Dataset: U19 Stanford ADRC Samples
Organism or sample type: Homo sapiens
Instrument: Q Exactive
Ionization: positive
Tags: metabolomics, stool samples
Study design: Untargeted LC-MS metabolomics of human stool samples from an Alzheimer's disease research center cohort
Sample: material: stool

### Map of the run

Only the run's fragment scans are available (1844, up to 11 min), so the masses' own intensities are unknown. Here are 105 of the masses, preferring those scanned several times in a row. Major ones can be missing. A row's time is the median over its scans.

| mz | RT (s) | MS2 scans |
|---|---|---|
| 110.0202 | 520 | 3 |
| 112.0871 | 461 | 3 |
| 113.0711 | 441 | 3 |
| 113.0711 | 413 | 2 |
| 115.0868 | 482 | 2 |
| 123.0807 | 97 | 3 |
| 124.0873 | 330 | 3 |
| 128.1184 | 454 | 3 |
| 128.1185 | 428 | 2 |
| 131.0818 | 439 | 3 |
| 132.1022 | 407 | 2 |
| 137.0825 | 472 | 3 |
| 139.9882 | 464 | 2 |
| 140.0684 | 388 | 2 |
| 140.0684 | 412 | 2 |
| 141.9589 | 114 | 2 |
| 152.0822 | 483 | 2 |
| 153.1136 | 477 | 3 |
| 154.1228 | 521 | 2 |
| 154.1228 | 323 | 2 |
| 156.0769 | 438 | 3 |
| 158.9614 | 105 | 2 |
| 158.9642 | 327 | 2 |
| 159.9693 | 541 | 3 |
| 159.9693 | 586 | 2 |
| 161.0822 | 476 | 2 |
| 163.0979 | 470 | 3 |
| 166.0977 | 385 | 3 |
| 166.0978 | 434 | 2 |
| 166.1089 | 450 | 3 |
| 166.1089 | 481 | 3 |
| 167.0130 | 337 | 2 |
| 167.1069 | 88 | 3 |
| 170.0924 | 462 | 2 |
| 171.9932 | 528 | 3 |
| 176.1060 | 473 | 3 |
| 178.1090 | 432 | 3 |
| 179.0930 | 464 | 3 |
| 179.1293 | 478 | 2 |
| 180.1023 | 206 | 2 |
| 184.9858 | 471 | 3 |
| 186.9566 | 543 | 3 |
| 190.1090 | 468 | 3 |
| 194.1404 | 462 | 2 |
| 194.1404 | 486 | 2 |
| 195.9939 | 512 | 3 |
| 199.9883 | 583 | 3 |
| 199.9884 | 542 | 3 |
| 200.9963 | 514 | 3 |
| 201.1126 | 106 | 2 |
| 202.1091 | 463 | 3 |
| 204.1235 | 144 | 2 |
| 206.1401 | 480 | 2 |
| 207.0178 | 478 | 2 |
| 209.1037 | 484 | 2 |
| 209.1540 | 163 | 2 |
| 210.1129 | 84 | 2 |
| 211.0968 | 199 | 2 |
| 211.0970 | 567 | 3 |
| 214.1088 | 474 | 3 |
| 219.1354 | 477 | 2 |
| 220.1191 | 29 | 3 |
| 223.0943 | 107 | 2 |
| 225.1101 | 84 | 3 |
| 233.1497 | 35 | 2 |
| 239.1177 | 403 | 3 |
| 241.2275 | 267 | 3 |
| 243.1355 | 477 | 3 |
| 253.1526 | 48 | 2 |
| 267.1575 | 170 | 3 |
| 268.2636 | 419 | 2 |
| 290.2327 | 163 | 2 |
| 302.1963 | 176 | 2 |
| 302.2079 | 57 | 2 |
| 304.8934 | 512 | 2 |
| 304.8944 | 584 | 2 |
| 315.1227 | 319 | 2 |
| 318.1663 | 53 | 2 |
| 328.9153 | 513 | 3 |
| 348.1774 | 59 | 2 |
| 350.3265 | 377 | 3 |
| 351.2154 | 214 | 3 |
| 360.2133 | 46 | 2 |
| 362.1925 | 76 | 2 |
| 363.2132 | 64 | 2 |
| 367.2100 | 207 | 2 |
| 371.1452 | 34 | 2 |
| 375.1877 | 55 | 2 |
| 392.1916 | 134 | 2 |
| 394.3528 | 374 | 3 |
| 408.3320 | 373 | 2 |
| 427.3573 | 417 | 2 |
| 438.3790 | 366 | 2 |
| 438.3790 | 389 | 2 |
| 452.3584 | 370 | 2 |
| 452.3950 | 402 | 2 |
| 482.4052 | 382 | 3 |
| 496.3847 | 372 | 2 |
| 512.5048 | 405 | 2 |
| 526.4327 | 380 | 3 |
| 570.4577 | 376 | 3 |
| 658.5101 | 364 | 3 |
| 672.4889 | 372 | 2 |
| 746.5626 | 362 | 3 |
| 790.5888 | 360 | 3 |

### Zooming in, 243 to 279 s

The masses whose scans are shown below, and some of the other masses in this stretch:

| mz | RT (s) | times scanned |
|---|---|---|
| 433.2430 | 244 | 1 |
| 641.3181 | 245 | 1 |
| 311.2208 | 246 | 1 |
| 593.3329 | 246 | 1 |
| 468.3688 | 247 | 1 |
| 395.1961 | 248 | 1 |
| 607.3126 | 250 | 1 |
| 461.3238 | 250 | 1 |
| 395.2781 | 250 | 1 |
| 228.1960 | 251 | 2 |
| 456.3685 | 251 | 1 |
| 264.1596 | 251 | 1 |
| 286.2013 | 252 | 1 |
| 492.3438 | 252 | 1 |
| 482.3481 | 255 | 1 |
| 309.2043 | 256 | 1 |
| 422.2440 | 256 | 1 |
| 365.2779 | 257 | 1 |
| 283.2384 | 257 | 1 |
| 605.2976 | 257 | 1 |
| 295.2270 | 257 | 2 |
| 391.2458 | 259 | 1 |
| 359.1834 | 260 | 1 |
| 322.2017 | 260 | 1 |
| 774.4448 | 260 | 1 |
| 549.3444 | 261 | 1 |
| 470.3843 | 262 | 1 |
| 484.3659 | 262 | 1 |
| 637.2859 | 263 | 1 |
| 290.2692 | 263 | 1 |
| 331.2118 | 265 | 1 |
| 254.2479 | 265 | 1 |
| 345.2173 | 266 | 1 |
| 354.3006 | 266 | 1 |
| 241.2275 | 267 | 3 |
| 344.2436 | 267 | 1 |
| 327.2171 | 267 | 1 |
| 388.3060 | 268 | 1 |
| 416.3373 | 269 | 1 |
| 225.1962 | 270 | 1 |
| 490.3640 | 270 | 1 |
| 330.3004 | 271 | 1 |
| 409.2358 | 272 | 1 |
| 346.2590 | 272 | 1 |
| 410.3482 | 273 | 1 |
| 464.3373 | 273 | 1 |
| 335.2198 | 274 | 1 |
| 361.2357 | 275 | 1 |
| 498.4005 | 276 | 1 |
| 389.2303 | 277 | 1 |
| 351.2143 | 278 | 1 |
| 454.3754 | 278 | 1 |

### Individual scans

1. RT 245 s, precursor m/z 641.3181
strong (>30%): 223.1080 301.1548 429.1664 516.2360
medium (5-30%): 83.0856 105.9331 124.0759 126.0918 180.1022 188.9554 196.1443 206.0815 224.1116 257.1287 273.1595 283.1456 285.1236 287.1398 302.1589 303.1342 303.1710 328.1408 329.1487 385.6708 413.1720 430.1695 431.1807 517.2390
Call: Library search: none. No formula scored well. Low-mass fragments fit 126.0918 C7H12NO+, 124.0759 C7H10NO+, 83.0856 C6H11+.

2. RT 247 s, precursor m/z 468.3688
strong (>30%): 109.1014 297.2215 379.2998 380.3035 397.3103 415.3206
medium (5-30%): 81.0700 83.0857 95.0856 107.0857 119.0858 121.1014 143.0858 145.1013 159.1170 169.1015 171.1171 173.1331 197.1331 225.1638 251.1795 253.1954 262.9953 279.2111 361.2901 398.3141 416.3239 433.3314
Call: Likely formula C27H46O5 ([M+NH4]+, ion C27H50NO5+). (p = 0.98).
Annotated peaks:
  433.3314 C27H45O4+ (H2O + NH3 lost)
  415.3206 C27H43O3+ (2 H2O + NH3 lost)
  397.3103 C27H41O2+
  379.2998 C27H39O+
  253.1954 C19H25+
  251.1795 C19H23+
  225.1638 C17H21+
  197.1331 C15H17+
  173.1331 C13H17+
  171.1171 C13H15+
  169.1015 C13H13+
  159.1170 C12H15+
  145.1013 C11H13+
  143.0858 C11H11+
  121.1014 C9H13+
  119.0858 C9H11+
  109.1014 C8H13+
  107.0857 C8H11+
  95.0856 C7H11+
  83.0857 C6H11+
  81.0700 C6H9+

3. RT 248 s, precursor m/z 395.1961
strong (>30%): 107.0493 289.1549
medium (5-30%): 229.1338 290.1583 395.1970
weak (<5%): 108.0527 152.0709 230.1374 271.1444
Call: Likely formula C23H26N2O4 ([M+H]+, ion C23H27N2O4+). (p = 0.98).
Annotated peaks:
  395.1970 precursor
  289.1549 C16H21N2O3+
  271.1444 C16H19N2O2+
  229.1338 C14H17N2O+
  107.0493 C7H7O+

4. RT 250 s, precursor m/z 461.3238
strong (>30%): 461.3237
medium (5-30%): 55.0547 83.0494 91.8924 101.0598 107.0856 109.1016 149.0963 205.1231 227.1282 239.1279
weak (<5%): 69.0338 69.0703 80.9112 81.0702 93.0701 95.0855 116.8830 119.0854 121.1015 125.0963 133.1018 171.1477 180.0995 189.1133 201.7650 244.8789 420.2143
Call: Tentatively CC(CCC(O)CCO)C1CCC2C3C(O)CC4CC(O)CCC4(C)C3CC(O)C12C or a related isomer (C26H46O5, [M+Na]+). Another ion of the same compound would help confirm this. (p = 0.60).
Annotated peaks:
  461.3237 precursor
  239.1279 C13H19O4+
  227.1282 C12H19O4+
  205.1231 C13H17O2+
  189.1133 C9H17O4+
  149.0963 C10H13O+
  133.1018 C10H13+
  125.0963 C8H13O+
  121.1015 C9H13+
  119.0854 C9H11+
  109.1016 C8H13+
  107.0856 C8H11+
  101.0598 C5H9O2+
  95.0855 C7H11+
  93.0701 C7H9+
  83.0494 C5H7O+
  81.0702 C6H9+
  69.0703 C5H9+
  69.0338 C4H5O+
  55.0547 C4H7+

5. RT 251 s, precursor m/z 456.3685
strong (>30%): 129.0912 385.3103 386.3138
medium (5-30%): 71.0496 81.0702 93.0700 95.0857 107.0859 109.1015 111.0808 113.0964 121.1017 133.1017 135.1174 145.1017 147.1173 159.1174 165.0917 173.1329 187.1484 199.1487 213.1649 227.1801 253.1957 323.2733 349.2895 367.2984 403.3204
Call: Appears at about the same time as scan 4, and the two masses fit one molecule, C26H46O5, as [M+Na]+ there and [M+NH4]+ here. From this scan alone: Tentatively CC(O)C(O)CCC(C)C1CCC2C3C(O)CC4CC(O)CCC4(C)C3CC(O)C12C or a related isomer (C26H46O5, [M+NH4]+). (p = 0.52). Class: Steroids and steroid derivatives.
Annotated peaks:
  403.3204 C26H43O3+ (2 H2O + NH3 lost)
  385.3103 C26H41O2+
  323.2733 C24H35+
  227.1801 C17H23+
  213.1649 C16H21+
  199.1487 C15H19+
  187.1484 C14H19+
  173.1329 C13H17+
  165.0917 C10H13O2+
  159.1174 C12H15+
  147.1173 C11H15+
  145.1017 C11H13+
  135.1174 C10H15+
  133.1017 C10H13+
  129.0912 C7H13O2+
  121.1017 C9H13+
  113.0964 C7H13O+
  111.0808 C7H11O+
  109.1015 C8H13+
  107.0859 C8H11+
  95.0857 C7H11+
  93.0700 C7H9+
  81.0702 C6H9+
  71.0496 C4H7O+
Ranked candidates for C26H46O5 [M+NH4]+:
  CC(O)C(O)CCC(C)C1CCC2C3C(O)CC4CC(O)CCC4(C)C3CC(O)C12C: 22%
  CC(CCC(O)CCO)C1CCC2C3C(O)CC4CC(O)CCC4(C)C3CC(O)C12C: 13%
  other: 65%

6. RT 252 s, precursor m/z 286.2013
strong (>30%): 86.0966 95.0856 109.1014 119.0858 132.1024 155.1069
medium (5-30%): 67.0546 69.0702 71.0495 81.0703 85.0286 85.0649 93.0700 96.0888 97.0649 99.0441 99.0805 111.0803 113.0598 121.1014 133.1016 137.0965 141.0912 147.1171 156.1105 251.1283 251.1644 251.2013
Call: Ion formula C15H28NO4+; adduct and structure open. (p = 1.00).
Annotated peaks:
  251.1644 C15H23O3+ (H2O + NH3 lost)
  155.1069 C9H15O2+
  147.1171 C11H15+
  141.0912 C8H13O2+
  137.0965 C9H13O+
  133.1016 C10H13+
  132.1024 C6H14NO2+
  121.1014 C9H13+
  119.0858 C9H11+
  113.0598 C6H9O2+
  111.0803 C7H11O+
  109.1014 C8H13+
  99.0805 C6H11O+
  99.0441 C5H7O2+
  97.0649 C6H9O+
  95.0856 C7H11+
  93.0700 C7H9+
  86.0966 C5H12N+
  85.0649 C5H9O+
  85.0286 C4H5O2+
  81.0703 C6H9+
  71.0495 C4H7O+
  69.0702 C5H9+
  67.0546 C5H7+

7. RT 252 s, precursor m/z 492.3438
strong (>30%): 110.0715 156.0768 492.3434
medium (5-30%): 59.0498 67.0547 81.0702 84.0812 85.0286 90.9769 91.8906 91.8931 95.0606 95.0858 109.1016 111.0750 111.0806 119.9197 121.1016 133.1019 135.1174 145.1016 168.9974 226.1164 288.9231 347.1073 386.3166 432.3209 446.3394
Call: Ion formula C27H46N3O5+; adduct and structure open. (p = 0.99).
Annotated peaks:
  492.3434 precursor
  446.3394 C26H44N3O3+ (CH2O2 lost)
  386.3166 C24H40N3O+
  156.0768 C6H10N3O2+
  145.1016 C11H13+
  135.1174 C10H15+
  133.1019 C10H13+
  121.1016 C9H13+
  111.0806 C7H11O+
  110.0715 C5H8N3+
  109.1016 C8H13+
  95.0858 C7H11+
  95.0606 C5H7N2+
  85.0286 C4H5O2+
  84.0812 C5H10N+
  81.0702 C6H9+
  67.0547 C5H7+
  59.0498 C3H7O+

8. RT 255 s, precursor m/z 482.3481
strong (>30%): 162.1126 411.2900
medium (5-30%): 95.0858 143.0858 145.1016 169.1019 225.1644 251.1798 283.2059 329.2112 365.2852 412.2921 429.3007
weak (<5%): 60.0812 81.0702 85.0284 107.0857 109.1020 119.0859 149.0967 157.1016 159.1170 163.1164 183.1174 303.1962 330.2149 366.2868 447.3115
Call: Ion formula C27H48NO6+; adduct and structure open. (p = 0.95). Class: Steroids and steroid derivatives.
Annotated peaks:
  447.3115 C27H43O5+ (H2O + NH3 lost)
  429.3007 C27H41O4+ (2 H2O + NH3 lost)
  411.2900 C27H39O3+
  365.2852 C26H37O+
  251.1798 C19H23+
  225.1644 C17H21+
  183.1174 C14H15+
  169.1019 C13H13+
  162.1126 C7H16NO3+
  159.1170 C12H15+
  157.1016 C12H13+
  145.1016 C11H13+
  143.0858 C11H11+
  119.0859 C9H11+
  95.0858 C7H11+
  81.0702 C6H9+

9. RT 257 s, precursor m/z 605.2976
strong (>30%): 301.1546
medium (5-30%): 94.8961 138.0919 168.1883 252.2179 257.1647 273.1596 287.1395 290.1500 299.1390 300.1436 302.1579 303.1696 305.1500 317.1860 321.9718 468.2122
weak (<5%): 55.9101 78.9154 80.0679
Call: Likely formula C33H40N4O7 ([M+H]+, ion C33H41N4O7+). (p = 0.93).
Annotated peaks:
  468.2122 C25H30N3O6+
  317.1860 C18H25N2O3+
  305.1500 C16H21N2O4+
  303.1696 C17H23N2O3+
  301.1546 C17H21N2O3+
  299.1390 C17H19N2O3+
  290.1500 C15H20N3O3+
  287.1395 C16H19N2O3+
  273.1596 C16H21N2O2+
  257.1647 C16H21N2O+
  138.0919 C8H12NO+

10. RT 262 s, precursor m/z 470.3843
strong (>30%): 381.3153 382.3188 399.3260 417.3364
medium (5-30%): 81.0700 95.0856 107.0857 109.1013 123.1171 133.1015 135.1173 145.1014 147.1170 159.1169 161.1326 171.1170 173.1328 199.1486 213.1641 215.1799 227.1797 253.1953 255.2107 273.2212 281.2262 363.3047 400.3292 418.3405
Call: Likely formula C27H48O5 ([M+NH4]+, ion C27H52NO5+). (p = 0.99).
Annotated peaks:
  417.3364 C27H45O3+ (2 H2O + NH3 lost)
  399.3260 C27H43O2+
  381.3153 C27H41O+
  255.2107 C19H27+
  253.1953 C19H25+
  227.1797 C17H23+
  215.1799 C16H23+
  213.1641 C16H21+
  199.1486 C15H19+
  173.1328 C13H17+
  171.1170 C13H15+
  161.1326 C12H17+
  159.1169 C12H15+
  147.1170 C11H15+
  145.1014 C11H13+
  135.1173 C10H15+
  133.1015 C10H13+
  123.1171 C9H15+
  109.1013 C8H13+
  107.0857 C8H11+
  95.0856 C7H11+
  81.0700 C6H9+
Ranked candidates for C27H48O5 [M+NH4]+:
  5beta-Bufol, CC(CCCC(C)(O)CO)C1CCC2C3C(O)CC4CC(O)CCC4(C)C3CC(O)C12C: 14%
  5b-Cholestane-3a,7a,12a,24,25-pentol, CC(CCC(O)C(C)(C)O)C1CCC2C3C(O)CC4CC(O)CCC4(C)C3CC(O)C12C: 8%
  5b-Cholestane-3a,7a,12a,23R,25-pentol, CC(CC(O)CC(C)(C)O)C1CCC2C3C(O)CC4CC(O)CCC4(C)C3CC(O)C12C: 5%
  5beta-cholestane-3alpha,7alpha,12alpha,24,26-pentol, CC(CO)C(O)CCC(C)C1CCC2C3C(O)CC4CC(O)CCC4(C)C3CC(O)C12C: 4%
  other: 69%

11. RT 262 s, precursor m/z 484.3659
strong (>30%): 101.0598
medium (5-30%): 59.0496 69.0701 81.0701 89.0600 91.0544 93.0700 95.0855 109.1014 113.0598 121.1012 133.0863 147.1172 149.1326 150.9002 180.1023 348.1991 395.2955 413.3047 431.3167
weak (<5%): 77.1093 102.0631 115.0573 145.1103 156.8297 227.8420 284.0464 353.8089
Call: Tentative composition C27H50NO6+. This scan alone may not settle the call. (p = 0.68).
Annotated peaks:
  431.3167 C27H43O4+ (2 H2O + NH3 lost)
  413.3047 C27H41O3+
  395.2955 C27H39O2+
  180.1023 C10H14NO2+
  149.1326 C11H17+
  147.1172 C11H15+
  121.1012 C9H13+
  113.0598 C6H9O2+
  109.1014 C8H13+
  101.0598 C5H9O2+
  95.0855 C7H11+
  93.0700 C7H9+
  91.0544 C7H7+
  81.0701 C6H9+
  69.0701 C5H9+
  59.0496 C3H7O+

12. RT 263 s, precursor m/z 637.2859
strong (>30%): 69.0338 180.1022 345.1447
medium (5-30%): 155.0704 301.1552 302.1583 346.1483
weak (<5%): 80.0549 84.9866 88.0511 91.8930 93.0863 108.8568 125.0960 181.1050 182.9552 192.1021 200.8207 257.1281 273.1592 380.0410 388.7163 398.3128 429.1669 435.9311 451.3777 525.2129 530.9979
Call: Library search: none. No formula scored well. Low-mass fragments fit 155.0704 C8H11O3+, 69.0338 C4H5O+.

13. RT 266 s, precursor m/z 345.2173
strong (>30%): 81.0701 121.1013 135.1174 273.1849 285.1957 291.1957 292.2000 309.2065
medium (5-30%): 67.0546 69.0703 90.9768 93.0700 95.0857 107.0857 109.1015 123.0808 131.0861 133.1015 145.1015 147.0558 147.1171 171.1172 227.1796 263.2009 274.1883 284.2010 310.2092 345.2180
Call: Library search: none. No formula scored well. Precursor loses C2H4O2 to 285.1957. Low-mass fragments fit 171.1172 C13H15+, 147.1171 C11H15+, 145.1015 C11H13+, 135.1174 C10H15+, 133.1015 C10H13+, 131.0861 C10H11+, 123.0808 C8H11O+, 121.1013 C9H13+, 109.1015 C8H13+, 107.0857 C8H11+, 95.0857 C7H11+, 93.0700 C7H9+, 81.0701 C6H9+, 69.0703 C5H9+, 67.0546 C5H7+.

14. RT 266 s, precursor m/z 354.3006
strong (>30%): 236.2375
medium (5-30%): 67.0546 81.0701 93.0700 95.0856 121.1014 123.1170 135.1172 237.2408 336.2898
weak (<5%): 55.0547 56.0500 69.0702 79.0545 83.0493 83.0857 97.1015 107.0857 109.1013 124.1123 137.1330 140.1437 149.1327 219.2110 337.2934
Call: Likely formula C21H39NO3 ([M+H]+, ion C21H40NO3+). (p = 0.90).
Annotated peaks:
  336.2898 C21H38NO2+ (H2O lost)
  236.2375 C16H30N+
  149.1327 C11H17+
  140.1437 C9H18N+
  137.1330 C10H17+
  135.1172 C10H15+
  123.1170 C9H15+
  121.1014 C9H13+
  109.1013 C8H13+
  107.0857 C8H11+
  95.0856 C7H11+
  93.0700 C7H9+
  81.0701 C6H9+
  69.0702 C5H9+
  67.0546 C5H7+

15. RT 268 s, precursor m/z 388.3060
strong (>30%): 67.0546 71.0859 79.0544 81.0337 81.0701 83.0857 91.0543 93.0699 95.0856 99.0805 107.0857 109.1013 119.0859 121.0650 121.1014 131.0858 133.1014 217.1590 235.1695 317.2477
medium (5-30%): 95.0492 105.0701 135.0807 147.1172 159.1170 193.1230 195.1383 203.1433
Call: Likely formula C21H38O5 ([M+NH4]+, ion C21H42NO5+). (p = 0.96).
Annotated peaks:
  317.2477 C21H33O2+
  203.1433 C14H19O+
  195.1383 C12H19O2+
  193.1230 C12H17O2+
  159.1170 C12H15+
  147.1172 C11H15+
  135.0807 C9H11O+
  133.1014 C10H13+
  131.0858 C10H11+
  121.1014 C9H13+
  121.0650 C8H9O+
  119.0859 C9H11+
  109.1013 C8H13+
  107.0857 C8H11+
  105.0701 C8H9+
  99.0805 C6H11O+
  95.0856 C7H11+
  95.0492 C6H7O+
  93.0699 C7H9+
  91.0543 C7H7+
  83.0857 C6H11+
  81.0701 C6H9+
  81.0337 C5H5O+
  79.0544 C6H7+
  71.0859 C5H11+
  67.0546 C5H7+

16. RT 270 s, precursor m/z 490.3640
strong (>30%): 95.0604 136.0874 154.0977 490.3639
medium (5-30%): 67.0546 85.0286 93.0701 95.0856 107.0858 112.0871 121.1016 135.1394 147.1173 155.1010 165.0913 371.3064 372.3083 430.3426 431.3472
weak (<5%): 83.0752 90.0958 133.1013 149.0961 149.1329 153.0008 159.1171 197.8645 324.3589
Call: Tentative composition C28H48N3O4+. (p = 0.51).
Annotated peaks:
  490.3639 precursor
  430.3426 C26H44N3O2+ (C2H4O2 lost)
  371.3064 C24H39N2O+
  165.0913 C10H13O2+
  159.1171 C12H15+
  154.0977 C7H12N3O+
  149.1329 C11H17+
  149.0961 C10H13O+
  147.1173 C11H15+
  136.0874 C7H10N3+
  133.1013 C10H13+
  121.1016 C9H13+
  112.0871 C5H10N3+
  107.0858 C8H11+
  95.0856 C7H11+
  95.0604 C5H7N2+
  93.0701 C7H9+
  85.0286 C4H5O2+
  67.0546 C5H7+

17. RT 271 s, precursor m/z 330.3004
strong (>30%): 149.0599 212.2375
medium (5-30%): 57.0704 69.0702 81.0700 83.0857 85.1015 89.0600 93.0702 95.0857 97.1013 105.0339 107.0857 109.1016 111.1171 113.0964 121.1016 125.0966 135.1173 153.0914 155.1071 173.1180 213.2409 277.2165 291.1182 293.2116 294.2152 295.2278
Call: Likely formula C19H39NO3 ([M+H]+, ion C19H40NO3+). (p = 0.75).
Annotated peaks:
  212.2375 C14H30N+
  173.1180 C9H17O3+
  155.1071 C9H15O2+
  153.0914 C9H13O2+
  135.1173 C10H15+
  125.0966 C8H13O+
  121.1016 C9H13+
  113.0964 C7H13O+
  111.1171 C8H15+
  109.1016 C8H13+
  107.0857 C8H11+
  97.1013 C7H13+
  95.0857 C7H11+
  93.0702 C7H9+
  85.1015 C6H13+
  83.0857 C6H11+
  81.0700 C6H9+
  69.0702 C5H9+
  57.0704 C4H9+

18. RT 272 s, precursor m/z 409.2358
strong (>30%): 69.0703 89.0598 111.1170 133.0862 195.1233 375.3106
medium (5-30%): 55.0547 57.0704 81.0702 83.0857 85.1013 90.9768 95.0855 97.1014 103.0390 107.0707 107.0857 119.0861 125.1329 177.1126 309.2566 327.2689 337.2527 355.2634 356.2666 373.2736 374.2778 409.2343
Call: Comes out with scan 15, and together they fit one molecule, C21H38O5, as [M+NH4]+ there and [M+K]+ here. Going by this scan only: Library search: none. Formula candidates: C19H38O7P+ 0.53. If right, neutral C19H37O7P, [M+H]+. Under C19H38O7P+: peaks explained: 309.2566 C16H38O3P+, 177.1126 C8H17O4+, 133.0862 C6H13O3+, 125.1329 C9H17+, 119.0861 C9H11+, 111.1170 C8H15+, 107.0857 C8H11+, 107.0707 C4H11O3+, 103.0390 C4H7O3+, 97.1014 C7H13+, 95.0855 C7H11+, 89.0598 C4H9O2+, 85.1013 C6H13+, 83.0857 C6H11+, 81.0702 C6H9+, 69.0703 C5H9+, 57.0704 C4H9+, 55.0547 C4H7+.

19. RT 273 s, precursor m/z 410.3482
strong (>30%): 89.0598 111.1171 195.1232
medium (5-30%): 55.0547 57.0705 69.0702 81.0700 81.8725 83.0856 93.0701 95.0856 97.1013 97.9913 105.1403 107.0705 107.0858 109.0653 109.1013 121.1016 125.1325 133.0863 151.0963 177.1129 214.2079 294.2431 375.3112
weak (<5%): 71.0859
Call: Likely formula C21H44O6 ([M+NH4]+, ion C21H48NO6+). (p = 0.91).
Annotated peaks:
  375.3112 C21H43O5+ (H2O + NH3 lost)
  294.2431 C18H32NO2+
  195.1232 C8H19O5+
  151.0963 C6H15O4+
  125.1325 C9H17+
  121.1016 C9H13+
  111.1171 C8H15+
  109.1013 C8H13+
  109.0653 C7H9O+
  107.0858 C8H11+
  107.0705 C4H11O3+
  97.1013 C7H13+
  95.0856 C7H11+
  93.0701 C7H9+
  83.0856 C6H11+
  81.0700 C6H9+
  71.0859 C5H11+
  69.0702 C5H9+
  57.0705 C4H9+
  55.0547 C4H7+

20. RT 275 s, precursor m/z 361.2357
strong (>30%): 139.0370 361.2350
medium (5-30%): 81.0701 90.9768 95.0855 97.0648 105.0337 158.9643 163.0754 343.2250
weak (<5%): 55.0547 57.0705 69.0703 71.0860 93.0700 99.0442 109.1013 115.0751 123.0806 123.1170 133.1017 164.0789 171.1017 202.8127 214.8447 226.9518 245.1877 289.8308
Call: Likely formula C20H34O4 ([M+Na]+, ion C20H34NaO4+). (p = 0.90).
Annotated peaks:
  361.2350 precursor
  343.2250 C20H32NaO3+ (H2O lost)
  245.1877 C15H26NaO+
  171.1017 C9H15O3+
  163.0754 C10H11O2+
  139.0370 C5H8NaO3+
  133.1017 C10H13+
  123.1170 C9H15+
  123.0806 C8H11O+
  115.0751 C6H11O2+
  109.1013 C8H13+
  105.0337 C7H5O+
  99.0442 C5H7O2+
  97.0648 C6H9O+
  95.0855 C7H11+
  93.0700 C7H9+
  81.0701 C6H9+
  71.0860 C5H11+
  69.0703 C5H9+
  57.0705 C4H9+
  55.0547 C4H7+

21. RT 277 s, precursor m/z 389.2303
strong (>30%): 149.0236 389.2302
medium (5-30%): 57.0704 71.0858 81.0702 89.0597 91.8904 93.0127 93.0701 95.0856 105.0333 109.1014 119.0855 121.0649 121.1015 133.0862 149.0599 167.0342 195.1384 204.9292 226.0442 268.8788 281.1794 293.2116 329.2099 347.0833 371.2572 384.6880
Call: Likely formula C21H34O5 ([M+Na]+, ion C21H34NaO5+). (p = 0.91).
Annotated peaks:
  389.2302 precursor
  329.2099 C19H30NaO3+ (C2H4O2 lost)
  293.2116 C18H29O3+ (C3H5NaO2 lost)
  195.1384 C12H19O2+
  167.0342 C8H7O4+
  149.0599 C9H9O2+
  149.0236 C8H5O3+
  121.1015 C9H13+
  121.0649 C8H9O+
  119.0855 C9H11+
  109.1014 C8H13+
  105.0333 C7H5O+
  95.0856 C7H11+
  93.0701 C7H9+
  81.0702 C6H9+
  71.0858 C5H11+
  57.0704 C4H9+

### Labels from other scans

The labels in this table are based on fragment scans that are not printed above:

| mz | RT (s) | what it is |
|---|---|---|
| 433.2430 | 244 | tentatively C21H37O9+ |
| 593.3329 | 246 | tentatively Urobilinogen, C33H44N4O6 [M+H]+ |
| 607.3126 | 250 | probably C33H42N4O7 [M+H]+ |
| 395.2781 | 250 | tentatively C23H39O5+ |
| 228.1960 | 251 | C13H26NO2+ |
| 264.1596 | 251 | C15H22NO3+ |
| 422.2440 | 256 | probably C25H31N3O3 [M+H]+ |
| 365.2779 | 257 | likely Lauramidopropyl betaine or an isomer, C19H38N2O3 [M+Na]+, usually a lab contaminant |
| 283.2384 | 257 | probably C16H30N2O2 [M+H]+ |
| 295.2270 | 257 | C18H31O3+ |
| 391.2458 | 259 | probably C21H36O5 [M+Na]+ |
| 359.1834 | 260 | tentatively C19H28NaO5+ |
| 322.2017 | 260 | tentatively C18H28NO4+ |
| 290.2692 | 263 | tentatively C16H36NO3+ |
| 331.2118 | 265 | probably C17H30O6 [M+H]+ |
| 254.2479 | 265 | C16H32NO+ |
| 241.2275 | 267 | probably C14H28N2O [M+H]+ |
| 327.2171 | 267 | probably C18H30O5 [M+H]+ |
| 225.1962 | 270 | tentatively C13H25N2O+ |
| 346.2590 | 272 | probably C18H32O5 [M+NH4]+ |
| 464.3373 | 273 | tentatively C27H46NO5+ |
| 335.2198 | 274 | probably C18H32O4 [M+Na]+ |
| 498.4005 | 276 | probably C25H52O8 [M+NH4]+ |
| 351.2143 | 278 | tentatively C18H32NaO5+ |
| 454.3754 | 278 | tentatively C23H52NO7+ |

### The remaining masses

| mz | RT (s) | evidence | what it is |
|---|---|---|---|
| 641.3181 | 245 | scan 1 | unlabelled |
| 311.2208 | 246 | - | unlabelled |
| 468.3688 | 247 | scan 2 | probably C27H46O5 [M+NH4]+ |
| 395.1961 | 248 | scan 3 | probably C23H26N2O4 [M+H]+ |
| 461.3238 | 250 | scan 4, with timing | tentatively CC(CCC(O)CCO)C1CCC2C3C(O)CC4CC(O)CCC4(C)C3CC(O)C12C or an isomer, C26H46O5 [M+Na]+, though it may just be [M+Na]+ of the molecule that gives 456.3685 (C26H46O5) |
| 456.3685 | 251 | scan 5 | tentatively CC(O)C(O)CCC(C)C1CCC2C3C(O)CC4CC(O)CCC4(C)C3CC(O)C12C or an isomer, C26H46O5 [M+NH4]+ |
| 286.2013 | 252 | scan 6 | C15H28NO4+ |
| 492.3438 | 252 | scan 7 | C27H46N3O5+ |
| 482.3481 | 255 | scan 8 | C27H48NO6+ |
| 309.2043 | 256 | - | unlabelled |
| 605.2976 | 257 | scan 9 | probably C33H40N4O7 [M+H]+ |
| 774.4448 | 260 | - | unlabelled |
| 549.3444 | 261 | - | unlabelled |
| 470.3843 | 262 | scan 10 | probably C27H48O5 [M+NH4]+ |
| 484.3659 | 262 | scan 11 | tentatively C27H50NO6+ |
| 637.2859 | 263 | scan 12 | unlabelled |
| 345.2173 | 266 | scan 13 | unlabelled |
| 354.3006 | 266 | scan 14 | probably C21H39NO3 [M+H]+ |
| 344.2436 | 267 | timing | probably [M+NH4]+ of the molecule that gives 327.2171 (C18H30O5) |
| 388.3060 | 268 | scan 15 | probably C21H38O5 [M+NH4]+ |
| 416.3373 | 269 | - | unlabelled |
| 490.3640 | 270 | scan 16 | tentatively C28H48N3O4+ |
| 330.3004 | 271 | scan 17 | probably C19H39NO3 [M+H]+ |
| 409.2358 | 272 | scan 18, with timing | probably [M+K]+ of the molecule that gives 388.3060 (C21H38O5) |
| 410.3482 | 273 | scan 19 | probably C21H44O6 [M+NH4]+ |
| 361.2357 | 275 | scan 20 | probably C20H34O4 [M+Na]+ |
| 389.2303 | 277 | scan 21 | probably C21H34O5 [M+Na]+ |

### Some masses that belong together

- At 267 s, 2 masses probably come from one molecule, C18H30O5: 327.2171 [M+H]+ and 344.2436 [M+NH4]+.
- At 268 s, 2 masses probably come from one molecule, C21H38O5: 388.3060 [M+NH4]+ and 409.2358 [M+K]+.